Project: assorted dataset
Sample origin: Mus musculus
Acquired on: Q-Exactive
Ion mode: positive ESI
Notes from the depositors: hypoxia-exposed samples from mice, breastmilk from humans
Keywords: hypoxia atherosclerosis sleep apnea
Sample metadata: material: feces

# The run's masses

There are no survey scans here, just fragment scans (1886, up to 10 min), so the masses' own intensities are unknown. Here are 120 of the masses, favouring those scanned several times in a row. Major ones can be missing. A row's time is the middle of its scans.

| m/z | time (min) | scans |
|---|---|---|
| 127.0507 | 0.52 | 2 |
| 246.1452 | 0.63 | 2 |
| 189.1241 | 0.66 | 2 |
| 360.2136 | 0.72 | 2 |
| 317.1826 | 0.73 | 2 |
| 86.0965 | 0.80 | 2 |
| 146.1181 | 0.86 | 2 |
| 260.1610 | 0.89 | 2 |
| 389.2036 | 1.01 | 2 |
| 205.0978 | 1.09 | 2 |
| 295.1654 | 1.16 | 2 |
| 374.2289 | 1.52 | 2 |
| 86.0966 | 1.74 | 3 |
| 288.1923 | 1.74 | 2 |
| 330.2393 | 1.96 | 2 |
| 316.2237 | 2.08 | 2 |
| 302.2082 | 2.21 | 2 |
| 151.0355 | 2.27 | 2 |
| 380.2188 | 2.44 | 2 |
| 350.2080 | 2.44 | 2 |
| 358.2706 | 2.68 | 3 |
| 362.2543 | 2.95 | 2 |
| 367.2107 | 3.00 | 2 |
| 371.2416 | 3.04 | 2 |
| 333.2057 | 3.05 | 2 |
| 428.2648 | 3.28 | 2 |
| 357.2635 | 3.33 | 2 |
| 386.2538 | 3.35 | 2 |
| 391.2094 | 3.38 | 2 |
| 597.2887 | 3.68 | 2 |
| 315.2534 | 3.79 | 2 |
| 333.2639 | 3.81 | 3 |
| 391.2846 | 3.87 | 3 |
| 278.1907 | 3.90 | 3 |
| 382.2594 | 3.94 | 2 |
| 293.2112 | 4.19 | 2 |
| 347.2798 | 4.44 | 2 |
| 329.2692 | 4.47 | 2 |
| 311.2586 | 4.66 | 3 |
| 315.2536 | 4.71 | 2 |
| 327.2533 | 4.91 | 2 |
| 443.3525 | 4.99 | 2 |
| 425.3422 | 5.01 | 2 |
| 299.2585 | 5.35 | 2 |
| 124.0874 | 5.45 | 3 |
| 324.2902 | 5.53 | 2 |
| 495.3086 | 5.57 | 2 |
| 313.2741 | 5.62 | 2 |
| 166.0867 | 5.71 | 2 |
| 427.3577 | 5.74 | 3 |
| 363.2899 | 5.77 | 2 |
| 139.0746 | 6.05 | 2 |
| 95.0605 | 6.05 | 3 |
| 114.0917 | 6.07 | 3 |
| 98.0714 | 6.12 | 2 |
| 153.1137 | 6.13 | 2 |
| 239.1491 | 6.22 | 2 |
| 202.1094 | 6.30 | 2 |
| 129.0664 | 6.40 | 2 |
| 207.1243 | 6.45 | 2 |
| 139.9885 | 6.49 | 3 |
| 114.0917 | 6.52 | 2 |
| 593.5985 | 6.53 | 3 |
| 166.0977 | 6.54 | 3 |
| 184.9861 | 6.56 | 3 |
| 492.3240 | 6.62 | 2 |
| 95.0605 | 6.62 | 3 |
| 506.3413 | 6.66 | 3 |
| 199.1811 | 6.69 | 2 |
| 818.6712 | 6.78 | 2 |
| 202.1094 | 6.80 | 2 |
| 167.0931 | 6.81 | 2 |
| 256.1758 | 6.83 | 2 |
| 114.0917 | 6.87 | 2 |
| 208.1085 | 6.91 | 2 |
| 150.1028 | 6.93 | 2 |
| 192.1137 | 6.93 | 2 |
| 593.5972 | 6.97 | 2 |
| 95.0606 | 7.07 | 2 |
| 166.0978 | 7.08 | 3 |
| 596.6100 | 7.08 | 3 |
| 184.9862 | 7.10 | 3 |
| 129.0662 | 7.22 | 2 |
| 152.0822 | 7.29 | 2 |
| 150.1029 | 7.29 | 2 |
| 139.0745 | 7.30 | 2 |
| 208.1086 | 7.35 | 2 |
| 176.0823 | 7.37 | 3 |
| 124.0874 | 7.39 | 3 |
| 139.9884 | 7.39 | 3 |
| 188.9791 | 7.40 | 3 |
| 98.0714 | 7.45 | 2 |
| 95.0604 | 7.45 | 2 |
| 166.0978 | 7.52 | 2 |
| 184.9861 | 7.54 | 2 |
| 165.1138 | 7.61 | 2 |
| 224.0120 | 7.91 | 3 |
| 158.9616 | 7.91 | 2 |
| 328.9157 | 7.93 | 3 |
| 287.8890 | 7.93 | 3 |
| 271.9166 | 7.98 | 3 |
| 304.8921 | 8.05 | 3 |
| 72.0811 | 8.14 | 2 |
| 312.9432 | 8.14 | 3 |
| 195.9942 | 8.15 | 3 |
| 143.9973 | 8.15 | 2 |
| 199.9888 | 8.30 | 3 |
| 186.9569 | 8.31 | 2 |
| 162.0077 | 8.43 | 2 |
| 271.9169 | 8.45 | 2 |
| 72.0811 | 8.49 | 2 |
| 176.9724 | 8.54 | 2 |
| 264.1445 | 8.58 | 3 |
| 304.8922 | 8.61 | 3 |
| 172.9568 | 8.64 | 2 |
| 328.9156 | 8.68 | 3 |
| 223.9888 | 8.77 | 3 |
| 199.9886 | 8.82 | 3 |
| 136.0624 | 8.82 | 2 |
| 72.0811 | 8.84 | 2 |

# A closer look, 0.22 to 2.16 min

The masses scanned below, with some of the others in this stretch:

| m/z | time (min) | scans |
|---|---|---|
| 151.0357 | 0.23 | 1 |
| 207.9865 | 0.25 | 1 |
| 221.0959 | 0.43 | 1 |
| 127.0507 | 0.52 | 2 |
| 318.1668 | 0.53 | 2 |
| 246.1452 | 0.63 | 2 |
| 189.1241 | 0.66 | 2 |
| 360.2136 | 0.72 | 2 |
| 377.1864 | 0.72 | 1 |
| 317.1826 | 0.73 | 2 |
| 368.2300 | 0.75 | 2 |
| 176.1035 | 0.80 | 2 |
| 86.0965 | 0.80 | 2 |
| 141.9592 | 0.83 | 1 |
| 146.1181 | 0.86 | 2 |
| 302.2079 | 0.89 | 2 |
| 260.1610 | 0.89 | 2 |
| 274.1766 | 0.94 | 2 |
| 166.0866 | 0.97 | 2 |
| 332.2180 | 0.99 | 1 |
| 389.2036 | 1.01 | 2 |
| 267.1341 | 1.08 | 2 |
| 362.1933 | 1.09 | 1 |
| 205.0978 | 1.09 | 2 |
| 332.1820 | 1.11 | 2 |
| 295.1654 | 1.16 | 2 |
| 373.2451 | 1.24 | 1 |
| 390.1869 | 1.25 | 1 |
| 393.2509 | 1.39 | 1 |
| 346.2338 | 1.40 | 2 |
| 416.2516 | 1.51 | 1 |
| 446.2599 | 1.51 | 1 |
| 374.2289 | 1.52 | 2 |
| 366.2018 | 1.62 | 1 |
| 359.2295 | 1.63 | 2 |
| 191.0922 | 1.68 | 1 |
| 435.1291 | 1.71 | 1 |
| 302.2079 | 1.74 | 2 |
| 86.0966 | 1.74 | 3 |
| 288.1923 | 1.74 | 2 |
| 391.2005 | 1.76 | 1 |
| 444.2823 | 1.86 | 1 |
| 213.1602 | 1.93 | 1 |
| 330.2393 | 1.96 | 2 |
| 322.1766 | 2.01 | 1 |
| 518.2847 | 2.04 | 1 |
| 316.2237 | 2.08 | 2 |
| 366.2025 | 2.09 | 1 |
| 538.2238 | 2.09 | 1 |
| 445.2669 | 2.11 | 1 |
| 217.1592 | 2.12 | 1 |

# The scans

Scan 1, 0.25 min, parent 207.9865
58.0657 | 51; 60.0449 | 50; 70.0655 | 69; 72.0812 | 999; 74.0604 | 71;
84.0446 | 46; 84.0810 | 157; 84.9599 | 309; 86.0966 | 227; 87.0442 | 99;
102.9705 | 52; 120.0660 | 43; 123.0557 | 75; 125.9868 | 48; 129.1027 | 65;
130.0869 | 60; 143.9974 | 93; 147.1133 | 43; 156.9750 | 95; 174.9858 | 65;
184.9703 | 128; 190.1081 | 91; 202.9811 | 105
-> No confident match or formula.

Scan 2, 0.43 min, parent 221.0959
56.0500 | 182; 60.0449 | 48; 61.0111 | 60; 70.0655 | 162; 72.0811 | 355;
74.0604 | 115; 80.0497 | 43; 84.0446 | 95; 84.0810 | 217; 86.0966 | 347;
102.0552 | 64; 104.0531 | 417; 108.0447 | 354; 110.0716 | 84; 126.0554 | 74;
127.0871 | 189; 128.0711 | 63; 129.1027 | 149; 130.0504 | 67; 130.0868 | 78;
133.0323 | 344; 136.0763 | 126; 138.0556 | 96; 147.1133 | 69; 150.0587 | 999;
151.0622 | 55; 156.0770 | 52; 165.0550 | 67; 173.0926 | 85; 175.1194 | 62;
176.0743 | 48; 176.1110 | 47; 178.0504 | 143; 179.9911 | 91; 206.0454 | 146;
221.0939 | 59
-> [M+H]+ of C8H16N2O3S; a weak lead is Alanyl-methionine, CSCCC(NC(=O)C(C)N)C(=O)O or something close to it. Likely class: Carboxylic acids and derivatives.
Peaks:
221.0939 C8H17N2O3S+ (precursor)
176.0743 C7H14NO2S+ (loss of CH3NO)
173.0926 C7H13N2O3+ (loss of CH4S)
150.0587 C5H12NO2S+ (loss of C3H5NO)
147.1133 C6H15N2O2+ (loss of C2H2OS)
138.0556 C7H8NO2+
136.0763 C8H10NO+
133.0323 C5H9O2S+ (loss of C3H8N2O)
130.0868 C6H12NO2+ (loss of C2H5NOS)
130.0504 C5H8NO3+ (loss of C3H9NS)
129.1027 C6H13N2O+ (loss of C2H4O2S)
128.0711 C6H10NO2+ (loss of C2H7NOS)
127.0871 C6H11N2O+ (loss of C2H6O2S)
126.0554 C6H8NO2+
108.0447 C6H6NO+
104.0531 C4H10NS+ (loss of C4H7NO3)
102.0552 C4H8NO2+ (loss of C4H9NOS)
86.0966 C5H12N+ (loss of C3H5NO3S)
84.0810 C5H10N+ (loss of C3H7NO3S)
84.0446 C4H6NO+ (loss of C4H11NO2S)
80.0497 C5H6N+
74.0604 C3H8NO+ (loss of C5H9NO2S)
72.0811 C4H10N+ (loss of C4H7NO3S)
70.0655 C4H8N+ (loss of C4H9NO3S)
61.0111 C2H5S+ (loss of C6H12N2O3)
60.0449 C2H6NO+ (loss of C6H11NO2S)
56.0500 C3H6N+ (loss of C5H11NO3S)

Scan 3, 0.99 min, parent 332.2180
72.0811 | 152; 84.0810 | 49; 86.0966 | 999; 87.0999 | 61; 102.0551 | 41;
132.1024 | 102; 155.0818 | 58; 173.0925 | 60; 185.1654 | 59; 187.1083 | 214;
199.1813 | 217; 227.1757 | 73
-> [M+H]+ of C15H29N3O5; a weak lead is Leu-Ser-Ile, CCC(C)C(NC(=O)C(CO)NC(=O)C(N)CC(C)C)C(=O)O or something close to it.
Peaks:
227.1757 C12H23N2O2+ (loss of C3H7NO3)
199.1813 C11H23N2O+ (loss of C4H7NO4)
187.1083 C8H15N2O3+ (loss of C7H15NO2)
185.1654 C10H21N2O+ (loss of C5H9NO4)
173.0925 C7H13N2O3+ (loss of C8H17NO2)
155.0818 C7H11N2O2+ (loss of C8H19NO3)
132.1024 C6H14NO2+
102.0551 C4H8NO2+
86.0966 C5H12N+
84.0810 C5H10N+
72.0811 C4H10N+

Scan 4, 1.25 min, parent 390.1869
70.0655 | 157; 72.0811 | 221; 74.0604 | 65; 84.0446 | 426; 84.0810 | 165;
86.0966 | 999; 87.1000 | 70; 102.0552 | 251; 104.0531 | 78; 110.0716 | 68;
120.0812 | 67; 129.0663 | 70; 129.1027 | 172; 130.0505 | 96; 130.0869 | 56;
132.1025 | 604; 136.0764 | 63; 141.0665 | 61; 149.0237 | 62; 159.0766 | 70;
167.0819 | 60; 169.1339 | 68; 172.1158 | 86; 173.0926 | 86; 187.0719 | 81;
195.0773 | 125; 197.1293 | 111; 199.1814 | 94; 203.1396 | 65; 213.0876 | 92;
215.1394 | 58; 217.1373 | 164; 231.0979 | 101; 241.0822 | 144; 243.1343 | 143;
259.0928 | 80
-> [M+H]+ of C16H27N3O8; a weak lead is Glu-Glu-Ile, CCC(C)C(NC(=O)C(CCC(=O)O)NC(=O)C(N)CCC(=O)O)C(=O)O or something close to it.
Candidates for C16H27N3O8 [M+H]+, with the chance of each:
Glu-Glu-Ile, CCC(C)C(NC(=O)C(CCC(=O)O)NC(=O)C(N)CCC(=O)O)C(=O)O, p=0.11
Glu-Glu-Leu, CC(C)CC(NC(=O)C(CCC(=O)O)NC(=O)C(N)CCC(=O)O)C(=O)O, p=0.08
not listed, p=0.81
Peaks:
259.0928 C10H15N2O6+ (loss of C6H13NO2)
243.1343 C11H19N2O4+ (loss of C5H9NO4)
241.0822 C10H13N2O5+ (loss of C6H15NO3)
231.0979 C9H15N2O5+ (loss of C7H13NO3)
215.1394 C10H19N2O3+ (loss of C6H9NO5)
213.0876 C9H13N2O4+ (loss of C7H15NO4)
203.1396 C9H19N2O3+ (loss of C7H9NO5)
199.1814 C11H23N2O+ (loss of C5H5NO7)
197.1293 C10H17N2O2+ (loss of C6H11NO6)
195.0773 C9H11N2O3+ (loss of C7H17NO5)
187.0719 C7H11N2O4+
173.0926 C7H13N2O3+
169.1339 C9H17N2O+
167.0819 C8H11N2O2+
159.0766 C6H11N2O3+
149.0237 C8H5O3+
141.0665 C6H9N2O2+
136.0764 C8H10NO+
132.1025 C6H14NO2+
130.0869 C6H12NO2+
130.0505 C5H8NO3+
129.1027 C6H13N2O+
129.0663 C5H9N2O2+
120.0812 C8H10N+
110.0716 C5H8N3+
102.0552 C4H8NO2+
86.0966 C5H12N+
84.0810 C5H10N+
84.0446 C4H6NO+
74.0604 C3H8NO+
72.0811 C4H10N+
70.0655 C4H8N+

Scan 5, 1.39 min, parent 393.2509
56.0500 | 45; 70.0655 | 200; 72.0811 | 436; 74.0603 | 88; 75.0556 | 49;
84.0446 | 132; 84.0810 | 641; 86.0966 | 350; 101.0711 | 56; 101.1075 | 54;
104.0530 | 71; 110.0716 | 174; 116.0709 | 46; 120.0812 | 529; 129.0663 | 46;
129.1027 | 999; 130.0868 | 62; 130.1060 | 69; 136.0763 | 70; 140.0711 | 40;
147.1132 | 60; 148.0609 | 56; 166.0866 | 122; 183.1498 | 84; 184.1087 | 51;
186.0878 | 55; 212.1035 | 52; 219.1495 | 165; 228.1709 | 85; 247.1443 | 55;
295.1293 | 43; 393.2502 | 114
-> [M+H]+ of C20H32N4O4; probably Val-Lys-Phe, CC(C)C(N)C(=O)NC(CCCCN)C(=O)NC(Cc1ccccc1)C(=O)O or a near isomer. Likely class: Polypeptides.
Peaks:
393.2502 C20H33N4O4+ (precursor)
247.1443 C14H19N2O2+ (loss of C6H14N2O2)
228.1709 C11H22N3O2+ (loss of C9H11NO2)
219.1495 C13H19N2O+ (loss of C7H14N2O3)
212.1035 C9H14N3O3+ (loss of C11H19NO)
186.0878 C7H12N3O3+
184.1087 C8H14N3O2+
183.1498 C10H19N2O+
166.0866 C9H12NO2+
148.0609 C5H10NO4+
147.1132 C6H15N2O2+
140.0711 C7H10NO2+
136.0763 C8H10NO+
130.0868 C6H12NO2+
129.1027 C6H13N2O+
129.0663 C5H9N2O2+
120.0812 C8H10N+
116.0709 C5H10NO2+
110.0716 C5H8N3+
101.1075 C5H13N2+
101.0711 C4H9N2O+
86.0966 C5H12N+
84.0810 C5H10N+
84.0446 C4H6NO+
75.0556 C2H7N2O+
74.0603 C3H8NO+
72.0811 C4H10N+
70.0655 C4H8N+
56.0500 C3H6N+

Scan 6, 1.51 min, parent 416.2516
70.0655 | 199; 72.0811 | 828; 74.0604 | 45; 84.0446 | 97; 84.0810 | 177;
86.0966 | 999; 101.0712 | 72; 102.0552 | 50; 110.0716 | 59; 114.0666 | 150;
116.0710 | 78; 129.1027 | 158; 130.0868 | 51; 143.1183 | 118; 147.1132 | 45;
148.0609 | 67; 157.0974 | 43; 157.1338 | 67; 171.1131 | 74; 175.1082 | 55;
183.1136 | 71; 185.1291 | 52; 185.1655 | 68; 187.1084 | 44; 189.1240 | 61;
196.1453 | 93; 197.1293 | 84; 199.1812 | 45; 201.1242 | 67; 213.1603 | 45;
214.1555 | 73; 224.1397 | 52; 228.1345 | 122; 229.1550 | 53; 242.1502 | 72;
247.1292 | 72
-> C18H34N5O6+; most likely C18H33N5O6 as [M+H]+. No structure assigned.
Peaks:
247.1292 C10H19N2O5+ (loss of C8H15N3O)
242.1502 C11H20N3O3+ (loss of C7H14N2O3)
229.1550 C11H21N2O3+ (loss of C7H13N3O3)
228.1345 C10H18N3O3+ (loss of C8H16N2O3)
224.1397 C11H18N3O2+ (loss of C7H16N2O4)
214.1555 C10H20N3O2+
213.1603 C11H21N2O2+
201.1242 C9H17N2O3+
199.1812 C11H23N2O+
197.1293 C10H17N2O2+
196.1453 C10H18N3O+
189.1240 C8H17N2O3+
187.1084 C8H15N2O3+
185.1655 C10H21N2O+
185.1291 C9H17N2O2+
183.1136 C9H15N2O2+
175.1082 C7H15N2O3+
171.1131 C8H15N2O2+
157.1338 C8H17N2O+
157.0974 C7H13N2O2+
148.0609 C5H10NO4+
147.1132 C6H15N2O2+
143.1183 C7H15N2O+
130.0868 C6H12NO2+
129.1027 C6H13N2O+
116.0710 C5H10NO2+
114.0666 C4H8N3O+
110.0716 C5H8N3+
102.0552 C4H8NO2+
101.0712 C4H9N2O+
86.0966 C5H12N+
84.0810 C5H10N+
84.0446 C4H6NO+
74.0604 C3H8NO+
72.0811 C4H10N+
70.0655 C4H8N+

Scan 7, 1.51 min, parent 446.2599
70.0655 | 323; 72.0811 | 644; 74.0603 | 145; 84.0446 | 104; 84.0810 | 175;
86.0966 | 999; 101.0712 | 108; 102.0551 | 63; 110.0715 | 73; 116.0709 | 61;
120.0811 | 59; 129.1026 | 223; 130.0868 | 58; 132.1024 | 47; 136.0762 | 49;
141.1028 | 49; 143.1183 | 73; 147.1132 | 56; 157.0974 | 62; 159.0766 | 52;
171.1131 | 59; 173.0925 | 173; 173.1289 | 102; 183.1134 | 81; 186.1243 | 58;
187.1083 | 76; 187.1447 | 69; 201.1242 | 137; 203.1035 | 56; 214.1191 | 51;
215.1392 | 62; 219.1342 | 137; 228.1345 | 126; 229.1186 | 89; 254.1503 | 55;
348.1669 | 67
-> Low-mass fragments fit 173.1289 C8H17N2O2+, 173.0925 C7H13N2O3+, 171.1131 C8H15N2O2+, 159.0766 C6H11N2O3+, 157.0974 C7H13N2O2+, 147.1132 C6H15N2O2+, 143.1183 C7H15N2O+, 130.0868 C6H12NO2+, 129.1026 C6H13N2O+, 120.0811 C8H10N+, 116.0709 C5H10NO2+, 110.0715 C5H8N3+, 102.0551 C4H8NO2+, 101.0712 C4H9N2O+, 86.0966 C5H12N+, 84.0810 C5H10N+, 84.0446 C4H6NO+, 74.0603 C3H8NO+, 72.0811 C4H10N+, 70.0655 C4H8N+. Commonly read as 86.0966 (leucine or isoleucine immonium), 84.0810 (lysine or pipecolate immonium), 70.0655 (proline immonium), though other structures fit.

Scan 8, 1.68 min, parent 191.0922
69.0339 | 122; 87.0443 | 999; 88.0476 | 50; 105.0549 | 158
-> Formula candidates: C8H15O5+, score 0.30. Low-mass fragments fit 105.0549 C4H9O3+, 87.0443 C4H7O2+, 69.0339 C4H5O+.

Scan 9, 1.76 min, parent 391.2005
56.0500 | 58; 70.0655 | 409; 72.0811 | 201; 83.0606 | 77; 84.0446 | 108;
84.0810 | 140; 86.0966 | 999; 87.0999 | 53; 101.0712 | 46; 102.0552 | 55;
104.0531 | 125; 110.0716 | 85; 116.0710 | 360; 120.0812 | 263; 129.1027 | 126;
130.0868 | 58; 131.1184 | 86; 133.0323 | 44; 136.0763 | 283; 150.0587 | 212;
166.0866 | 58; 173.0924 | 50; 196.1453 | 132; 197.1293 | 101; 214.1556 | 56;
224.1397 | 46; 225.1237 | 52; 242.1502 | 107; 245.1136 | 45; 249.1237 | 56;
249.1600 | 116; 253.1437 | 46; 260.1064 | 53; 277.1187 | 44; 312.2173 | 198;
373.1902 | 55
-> Ion formula probably C16H31N4O5S+. A better scan would help confirm this.
Candidates for C16H30N4O5S [M+H]+, with the chance of each:
Gln-Leu-Met, CSCCC(NC(=O)C(CC(C)C)NC(=O)C(N)CCC(N)=O)C(=O)O, p=0.08
Gln-Ile-Met, CCC(C)C(NC(=O)C(N)CCC(N)=O)C(=O)NC(CCSC)C(=O)O, p=0.06
not listed, p=0.86
Peaks:
312.2173 C15H28N4O3+•
260.1064 C10H18N3O3S+ (loss of C6H13NO2)
253.1437 C14H21O4+ (loss of C2H10N4OS)
249.1600 C14H21N2O2+
249.1237 C13H17N2O3+
245.1136 C10H17N2O5+ (loss of C6H14N2S)
242.1502 C11H20N3O3+ (loss of C5H11NO2S)
225.1237 C11H17N2O3+ (loss of C5H14N2O2S)
224.1397 C11H18N3O2+ (loss of C5H13NO3S)
214.1556 C10H20N3O2+ (loss of C6H11NO3S)
197.1293 C10H17N2O2+ (loss of C6H14N2O3S)
196.1453 C10H18N3O+ (loss of C6H13NO4S)
173.0924 C7H13N2O3+
166.0866 C9H12NO2+
150.0587 C5H12NO2S+
136.0763 C8H10NO+
133.0323 C5H9O2S+
131.1184 C6H15N2O+
130.0868 C6H12NO2+
129.1027 C6H13N2O+
120.0812 C8H10N+
116.0710 C5H10NO2+
110.0716 C5H8N3+
104.0531 C4H10NS+
102.0552 C4H8NO2+
101.0712 C4H9N2O+
86.0966 C5H12N+
84.0810 C5H10N+
84.0446 C4H6NO+
83.0606 C4H7N2+
72.0811 C4H10N+
70.0655 C4H8N+
56.0500 C3H6N+

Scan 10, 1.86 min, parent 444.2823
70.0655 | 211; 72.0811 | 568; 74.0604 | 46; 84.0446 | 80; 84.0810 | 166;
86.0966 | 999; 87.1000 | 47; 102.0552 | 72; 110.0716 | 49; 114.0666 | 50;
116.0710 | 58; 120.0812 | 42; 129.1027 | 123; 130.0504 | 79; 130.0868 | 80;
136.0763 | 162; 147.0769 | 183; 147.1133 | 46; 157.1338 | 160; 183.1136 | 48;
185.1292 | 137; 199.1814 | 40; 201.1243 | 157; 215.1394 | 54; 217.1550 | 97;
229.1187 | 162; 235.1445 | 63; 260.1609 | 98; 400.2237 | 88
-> C20H38N5O6+; most likely C20H37N5O6 as [M+H]+. No structure assigned.
Candidates for C20H37N5O6 [M+H]+, with the chance of each:
CC(NC(=O)C(NC(=O)C(N)C(C)C)C(C)C)C(=O)NCC(=O)NC(C(=O)O)C(C)C (in silico), p=0.17
not listed, p=0.83
Peaks:
260.1609 C11H22N3O4+ (loss of C9H16N2O2)
235.1445 C13H19N2O2+
229.1187 C10H17N2O4+
217.1550 C10H21N2O3+
215.1394 C10H19N2O3+
201.1243 C9H17N2O3+
199.1814 C11H23N2O+
185.1292 C9H17N2O2+
183.1136 C9H15N2O2+
157.1338 C8H17N2O+
147.1133 C6H15N2O2+
147.0769 C5H11N2O3+
136.0763 C8H10NO+
130.0868 C6H12NO2+
130.0504 C5H8NO3+
129.1027 C6H13N2O+
120.0812 C8H10N+
116.0710 C5H10NO2+
114.0666 C4H8N3O+
110.0716 C5H8N3+
102.0552 C4H8NO2+
86.0966 C5H12N+
84.0810 C5H10N+
84.0446 C4H6NO+
74.0604 C3H8NO+
72.0811 C4H10N+
70.0655 C4H8N+

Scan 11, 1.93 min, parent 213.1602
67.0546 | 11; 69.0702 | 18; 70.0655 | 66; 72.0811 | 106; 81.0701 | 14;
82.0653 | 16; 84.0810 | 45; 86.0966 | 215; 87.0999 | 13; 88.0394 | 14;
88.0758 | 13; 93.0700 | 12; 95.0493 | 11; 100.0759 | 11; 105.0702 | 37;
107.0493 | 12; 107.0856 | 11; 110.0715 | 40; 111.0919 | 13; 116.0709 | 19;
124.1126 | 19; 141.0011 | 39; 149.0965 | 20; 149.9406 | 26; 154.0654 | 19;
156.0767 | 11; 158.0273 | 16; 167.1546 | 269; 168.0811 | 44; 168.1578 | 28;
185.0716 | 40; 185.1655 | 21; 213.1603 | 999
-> C11H21N2O2+; most likely C11H20N2O2 as [M+H]+. No structure assigned.
Peaks:
213.1603 C11H21N2O2+ (precursor)
185.1655 C10H21N2O+ (loss of CO)
167.1546 C10H19N2+ (loss of CH2O2)
149.0965 C10H13O+
124.1126 C8H14N+ (loss of C3H7NO2)
116.0709 C5H10NO2+ (loss of C6H11N)
111.0919 C6H11N2+ (loss of C5H10O2)
107.0856 C8H11+ (loss of C3H10N2O2)
107.0493 C7H7O+
105.0702 C8H9+
100.0759 C5H10NO+ (loss of C6H11NO)
95.0493 C6H7O+ (loss of C5H14N2O)
93.0700 C7H9+ (loss of C4H12N2O2)
88.0758 C4H10NO+ (loss of C7H11NO)
88.0394 C3H6NO2+ (loss of C8H15N)
86.0966 C5H12N+ (loss of C6H9NO2)
84.0810 C5H10N+ (loss of C6H11NO2)
82.0653 C5H8N+ (loss of C6H13NO2)
81.0701 C6H9+ (loss of C5H12N2O2)
72.0811 C4H10N+ (loss of C7H11NO2)
70.0655 C4H8N+ (loss of C7H13NO2)
69.0702 C5H9+ (loss of C6H12N2O2)
67.0546 C5H7+ (loss of C6H14N2O2)

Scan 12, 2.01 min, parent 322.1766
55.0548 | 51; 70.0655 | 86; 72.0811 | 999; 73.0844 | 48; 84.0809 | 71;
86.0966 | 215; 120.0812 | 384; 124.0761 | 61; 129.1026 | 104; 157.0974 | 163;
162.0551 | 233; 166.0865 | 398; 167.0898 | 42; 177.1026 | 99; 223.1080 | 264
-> C16H24N3O4+; most likely C16H23N3O4 as [M+H]+. No structure assigned.
Candidates for C16H23N3O4 [M+H]+, with the chance of each:
Val-Gly-Phe, CC(C)C(N)C(=O)NCC(=O)NC(Cc1ccccc1)C(=O)O, p=0.48
not listed, p=0.52
Peaks:
223.1080 C11H15N2O3+ (loss of C5H9NO)
177.1026 C10H13N2O+ (loss of C6H11NO3)
166.0865 C9H12NO2+ (loss of C7H12N2O2)
162.0551 C9H8NO2+ (loss of C7H16N2O2)
157.0974 C7H13N2O2+ (loss of C9H11NO2)
129.1026 C6H13N2O+ (loss of C10H11NO3)
124.0761 C7H10NO+ (loss of C9H14N2O3)
120.0812 C8H10N+
86.0966 C5H12N+
84.0809 C5H10N+
72.0811 C4H10N+
70.0655 C4H8N+
55.0548 C4H7+

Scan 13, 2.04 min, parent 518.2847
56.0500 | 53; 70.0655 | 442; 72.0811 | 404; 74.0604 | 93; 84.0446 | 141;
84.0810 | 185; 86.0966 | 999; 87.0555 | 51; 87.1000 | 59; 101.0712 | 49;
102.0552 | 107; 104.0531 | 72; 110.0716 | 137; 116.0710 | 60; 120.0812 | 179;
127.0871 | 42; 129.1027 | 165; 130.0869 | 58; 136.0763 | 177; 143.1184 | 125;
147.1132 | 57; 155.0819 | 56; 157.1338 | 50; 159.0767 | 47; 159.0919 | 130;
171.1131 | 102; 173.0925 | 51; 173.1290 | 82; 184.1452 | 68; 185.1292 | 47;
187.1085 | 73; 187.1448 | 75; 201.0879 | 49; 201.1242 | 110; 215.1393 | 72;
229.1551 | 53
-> Low-mass fragments fit 173.1290 C8H17N2O2+, 173.0925 C7H13N2O3+, 171.1131 C8H15N2O2+, 159.0919 C10H11N2+, 155.0819 C7H11N2O2+, 147.1132 C6H15N2O2+, 143.1184 C7H15N2O+, 136.0763 C8H10NO+, 130.0869 C6H12NO2+, 129.1027 C6H13N2O+, 120.0812 C8H10N+, 116.0710 C5H10NO2+, 110.0716 C5H8N3+, 102.0552 C4H8NO2+, 87.0555 C3H7N2O+, 86.0966 C5H12N+, 84.0810 C5H10N+, 84.0446 C4H6NO+, 74.0604 C3H8NO+, 72.0811 C4H10N+, 70.0655 C4H8N+, 56.0500 C3H6N+. Commonly read as 136.0763 (tyrosine immonium), 120.0812 (phenylalanine immonium), 86.0966 (leucine or isoleucine immonium), though other structures fit.

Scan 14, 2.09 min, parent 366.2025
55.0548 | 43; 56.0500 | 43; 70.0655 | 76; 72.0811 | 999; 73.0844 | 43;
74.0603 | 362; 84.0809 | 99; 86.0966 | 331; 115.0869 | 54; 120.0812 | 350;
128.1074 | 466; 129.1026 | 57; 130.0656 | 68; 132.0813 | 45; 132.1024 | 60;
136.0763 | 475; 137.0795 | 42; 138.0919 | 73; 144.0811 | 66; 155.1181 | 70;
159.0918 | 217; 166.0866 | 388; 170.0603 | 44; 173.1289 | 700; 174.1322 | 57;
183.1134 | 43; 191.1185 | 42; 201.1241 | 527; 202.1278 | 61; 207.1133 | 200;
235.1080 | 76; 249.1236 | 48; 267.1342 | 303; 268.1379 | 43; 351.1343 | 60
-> C18H28N3O5+; most likely C18H27N3O5 as [M+H]+. No structure assigned. Likely class: Polypeptides.
Candidates for C18H27N3O5 [M+H]+, with the chance of each:
Val-Thr-Phe, CC(C)C(N)C(=O)NC(C(=O)NC(Cc1ccccc1)C(=O)O)C(C)O, p=0.48
Thr-Val-Phe, CC(C)C(NC(=O)C(N)C(C)O)C(=O)NC(Cc1ccccc1)C(=O)O, p=0.04
not listed, p=0.48
Peaks:
267.1342 C13H19N2O4+ (loss of C5H9NO)
249.1236 C13H17N2O3+ (loss of C5H11NO2)
235.1080 C12H15N2O3+ (loss of C6H13NO2)
207.1133 C11H15N2O2+ (loss of C7H13NO3)
201.1241 C9H17N2O3+ (loss of C9H11NO2)
191.1185 C11H15N2O+ (loss of C7H13NO4)
183.1134 C9H15N2O2+ (loss of C9H13NO3)
173.1289 C8H17N2O2+ (loss of C10H11NO3)
170.0603 C11H8NO+
166.0866 C9H12NO2+
159.0918 C10H11N2+
155.1181 C8H15N2O+
144.0811 C10H10N+
138.0919 C8H12NO+
136.0763 C8H10NO+
132.1024 C6H14NO2+
132.0813 C9H10N+
130.0656 C9H8N+
129.1026 C6H13N2O+
128.1074 C7H14NO+
120.0812 C8H10N+
115.0869 C5H11N2O+
86.0966 C5H12N+
84.0809 C5H10N+
74.0603 C3H8NO+
72.0811 C4H10N+
70.0655 C4H8N+
56.0500 C3H6N+
55.0548 C4H7+

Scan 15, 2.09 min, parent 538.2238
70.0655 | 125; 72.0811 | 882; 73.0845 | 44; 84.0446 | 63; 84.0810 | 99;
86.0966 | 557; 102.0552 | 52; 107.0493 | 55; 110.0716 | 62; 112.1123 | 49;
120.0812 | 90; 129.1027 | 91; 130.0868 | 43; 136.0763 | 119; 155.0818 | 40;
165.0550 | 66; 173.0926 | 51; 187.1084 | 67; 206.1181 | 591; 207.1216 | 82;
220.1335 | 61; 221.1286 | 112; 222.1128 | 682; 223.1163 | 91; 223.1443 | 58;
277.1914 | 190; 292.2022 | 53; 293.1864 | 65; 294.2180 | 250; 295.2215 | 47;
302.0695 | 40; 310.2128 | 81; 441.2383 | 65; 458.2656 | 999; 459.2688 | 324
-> C25H36N3O8S+; most likely C25H35N3O8S as [M+H]+. No structure assigned.
Peaks:
458.2656 C25H36N3O5+ (loss of SO3)
441.2383 C25H33N2O5+ (loss of H3NO3S)
310.2128 C16H28N3O3+
302.0695 C12H16NO6S+
294.2180 C16H28N3O2+
293.1864 C16H25N2O3+
292.2022 C16H26N3O2+
277.1914 C16H25N2O2+
223.1443 C12H19N2O2+
222.1128 C12H16NO3+
221.1286 C12H17N2O2+
220.1335 C13H18NO2+
206.1181 C12H16NO2+
187.1084 C8H15N2O3+
173.0926 C7H13N2O3+
165.0550 C9H9O3+
155.0818 C7H11N2O2+
136.0763 C8H10NO+
130.0868 C6H12NO2+
129.1027 C6H13N2O+
120.0812 C8H10N+
112.1123 C7H14N+
110.0716 C5H8N3+
107.0493 C7H7O+
102.0552 C4H8NO2+
86.0966 C5H12N+
84.0810 C5H10N+
84.0446 C4H6NO+
72.0811 C4H10N+
70.0655 C4H8N+

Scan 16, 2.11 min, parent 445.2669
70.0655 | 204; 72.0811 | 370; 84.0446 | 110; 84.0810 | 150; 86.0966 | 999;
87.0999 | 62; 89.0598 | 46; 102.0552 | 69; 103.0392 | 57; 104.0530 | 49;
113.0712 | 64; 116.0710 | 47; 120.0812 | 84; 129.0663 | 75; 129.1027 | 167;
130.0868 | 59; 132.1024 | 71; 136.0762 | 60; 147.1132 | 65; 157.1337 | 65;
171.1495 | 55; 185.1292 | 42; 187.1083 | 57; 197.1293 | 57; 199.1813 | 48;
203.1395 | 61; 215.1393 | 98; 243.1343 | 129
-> C20H37N4O7+; most likely C20H36N4O7 as [M+H]+. No structure assigned.
Candidates for C20H36N4O7 [M+H]+, with the chance of each:
CCC(C)C(NC(=O)C(C)NC(=O)C(CCC(=O)O)NC(=O)C(N)CC(C)C)C(=O)O (in silico), p=0.10
not listed, p=0.90
Peaks:
243.1343 C11H19N2O4+
215.1393 C10H19N2O3+
203.1395 C9H19N2O3+
199.1813 C11H23N2O+
197.1293 C10H17N2O2+
187.1083 C8H15N2O3+
185.1292 C9H17N2O2+
171.1495 C9H19N2O+
157.1337 C8H17N2O+
147.1132 C6H15N2O2+
136.0762 C8H10NO+
132.1024 C6H14NO2+
130.0868 C6H12NO2+
129.1027 C6H13N2O+
129.0663 C5H9N2O2+
120.0812 C8H10N+
116.0710 C5H10NO2+
113.0712 C5H9N2O+
103.0392 C4H7O3+
102.0552 C4H8NO2+
89.0598 C4H9O2+
86.0966 C5H12N+
84.0810 C5H10N+
84.0446 C4H6NO+
72.0811 C4H10N+
70.0655 C4H8N+

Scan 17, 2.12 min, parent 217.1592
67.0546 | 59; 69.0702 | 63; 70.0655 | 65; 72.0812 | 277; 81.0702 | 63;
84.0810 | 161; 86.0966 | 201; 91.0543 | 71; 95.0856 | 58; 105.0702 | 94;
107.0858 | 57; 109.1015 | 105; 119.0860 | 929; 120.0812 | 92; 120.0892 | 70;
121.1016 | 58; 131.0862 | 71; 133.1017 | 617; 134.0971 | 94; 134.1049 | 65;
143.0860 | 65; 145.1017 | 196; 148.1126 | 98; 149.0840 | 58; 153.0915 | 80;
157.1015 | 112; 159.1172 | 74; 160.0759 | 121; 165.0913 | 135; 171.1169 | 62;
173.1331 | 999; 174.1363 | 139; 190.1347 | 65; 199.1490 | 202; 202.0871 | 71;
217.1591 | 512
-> Losses from the precursor: H2O to 199.1490. Low-mass fragments fit 173.1331 C13H17+, 171.1169 C13H15+, 159.1172 C12H15+, 157.1015 C12H13+, 148.1126 C10H14N+, 145.1017 C11H13+, 143.0860 C11H11+, 133.1017 C10H13+, 131.0862 C10H11+, 121.1016 C9H13+, 119.0860 C9H11+, 109.1015 C8H13+, 107.0858 C8H11+, 105.0702 C8H9+, 95.0856 C7H11+, 91.0543 C7H7+, 81.0702 C6H9+, 69.0702 C5H9+, 67.0546 C5H7+.

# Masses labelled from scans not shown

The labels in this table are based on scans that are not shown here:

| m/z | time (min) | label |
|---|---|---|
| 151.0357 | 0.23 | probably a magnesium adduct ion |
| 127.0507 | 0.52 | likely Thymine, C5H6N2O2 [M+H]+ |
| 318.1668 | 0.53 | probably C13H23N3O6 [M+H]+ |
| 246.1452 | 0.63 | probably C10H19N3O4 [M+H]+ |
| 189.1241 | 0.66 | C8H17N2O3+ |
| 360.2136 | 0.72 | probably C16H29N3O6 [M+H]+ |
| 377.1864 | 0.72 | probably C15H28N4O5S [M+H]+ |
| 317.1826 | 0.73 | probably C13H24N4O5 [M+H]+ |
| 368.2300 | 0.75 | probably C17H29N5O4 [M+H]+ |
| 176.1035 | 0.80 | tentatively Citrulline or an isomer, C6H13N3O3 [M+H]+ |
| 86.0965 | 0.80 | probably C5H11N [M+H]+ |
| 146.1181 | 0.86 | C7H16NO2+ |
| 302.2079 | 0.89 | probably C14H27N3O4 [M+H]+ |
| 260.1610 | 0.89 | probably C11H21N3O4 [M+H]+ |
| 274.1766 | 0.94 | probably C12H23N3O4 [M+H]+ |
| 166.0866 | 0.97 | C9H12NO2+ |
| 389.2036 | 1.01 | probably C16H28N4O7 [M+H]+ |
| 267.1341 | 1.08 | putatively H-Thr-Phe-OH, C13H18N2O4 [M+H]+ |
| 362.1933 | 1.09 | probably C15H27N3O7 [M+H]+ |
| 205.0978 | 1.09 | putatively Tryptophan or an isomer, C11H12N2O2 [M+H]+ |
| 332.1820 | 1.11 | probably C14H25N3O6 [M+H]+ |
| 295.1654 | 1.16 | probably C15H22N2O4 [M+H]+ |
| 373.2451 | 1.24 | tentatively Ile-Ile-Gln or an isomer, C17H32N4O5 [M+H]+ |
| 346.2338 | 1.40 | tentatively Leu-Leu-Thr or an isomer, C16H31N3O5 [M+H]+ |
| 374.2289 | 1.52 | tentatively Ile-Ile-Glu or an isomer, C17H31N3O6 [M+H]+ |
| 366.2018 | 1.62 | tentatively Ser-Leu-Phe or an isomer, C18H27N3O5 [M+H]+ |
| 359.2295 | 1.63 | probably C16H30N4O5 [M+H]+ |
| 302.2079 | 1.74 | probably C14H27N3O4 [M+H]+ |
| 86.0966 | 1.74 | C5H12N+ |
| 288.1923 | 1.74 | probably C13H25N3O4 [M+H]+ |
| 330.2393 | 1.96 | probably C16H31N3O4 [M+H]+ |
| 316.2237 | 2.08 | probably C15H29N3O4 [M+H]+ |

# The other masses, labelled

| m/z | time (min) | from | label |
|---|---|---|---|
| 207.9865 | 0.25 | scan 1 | no label |
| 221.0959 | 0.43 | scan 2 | tentatively Alanyl-methionine or an isomer, C8H16N2O3S [M+H]+ |
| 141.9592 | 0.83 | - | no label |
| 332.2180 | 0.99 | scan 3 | tentatively Leu-Ser-Ile or an isomer, C15H29N3O5 [M+H]+ |
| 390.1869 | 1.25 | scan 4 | tentatively Glu-Glu-Ile or an isomer, C16H27N3O8 [M+H]+ |
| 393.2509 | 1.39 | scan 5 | likely Val-Lys-Phe or an isomer, C20H32N4O4 [M+H]+ |
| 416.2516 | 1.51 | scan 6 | probably C18H33N5O6 [M+H]+ |
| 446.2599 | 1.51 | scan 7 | no label |
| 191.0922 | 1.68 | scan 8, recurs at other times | no label (perhaps background, or a peak's tail) |
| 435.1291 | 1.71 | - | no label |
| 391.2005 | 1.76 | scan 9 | tentatively C16H31N4O5S+ |
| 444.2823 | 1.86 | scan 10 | probably C20H37N5O6 [M+H]+ |
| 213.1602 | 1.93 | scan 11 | probably C11H20N2O2 [M+H]+ |
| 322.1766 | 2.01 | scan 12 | probably C16H23N3O4 [M+H]+ |
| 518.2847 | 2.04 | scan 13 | no label |
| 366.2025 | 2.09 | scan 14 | probably C18H27N3O5 [M+H]+ |
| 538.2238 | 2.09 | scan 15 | probably C25H35N3O8S [M+H]+ |
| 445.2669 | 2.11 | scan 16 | probably C20H36N4O7 [M+H]+ |
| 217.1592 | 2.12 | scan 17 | no label |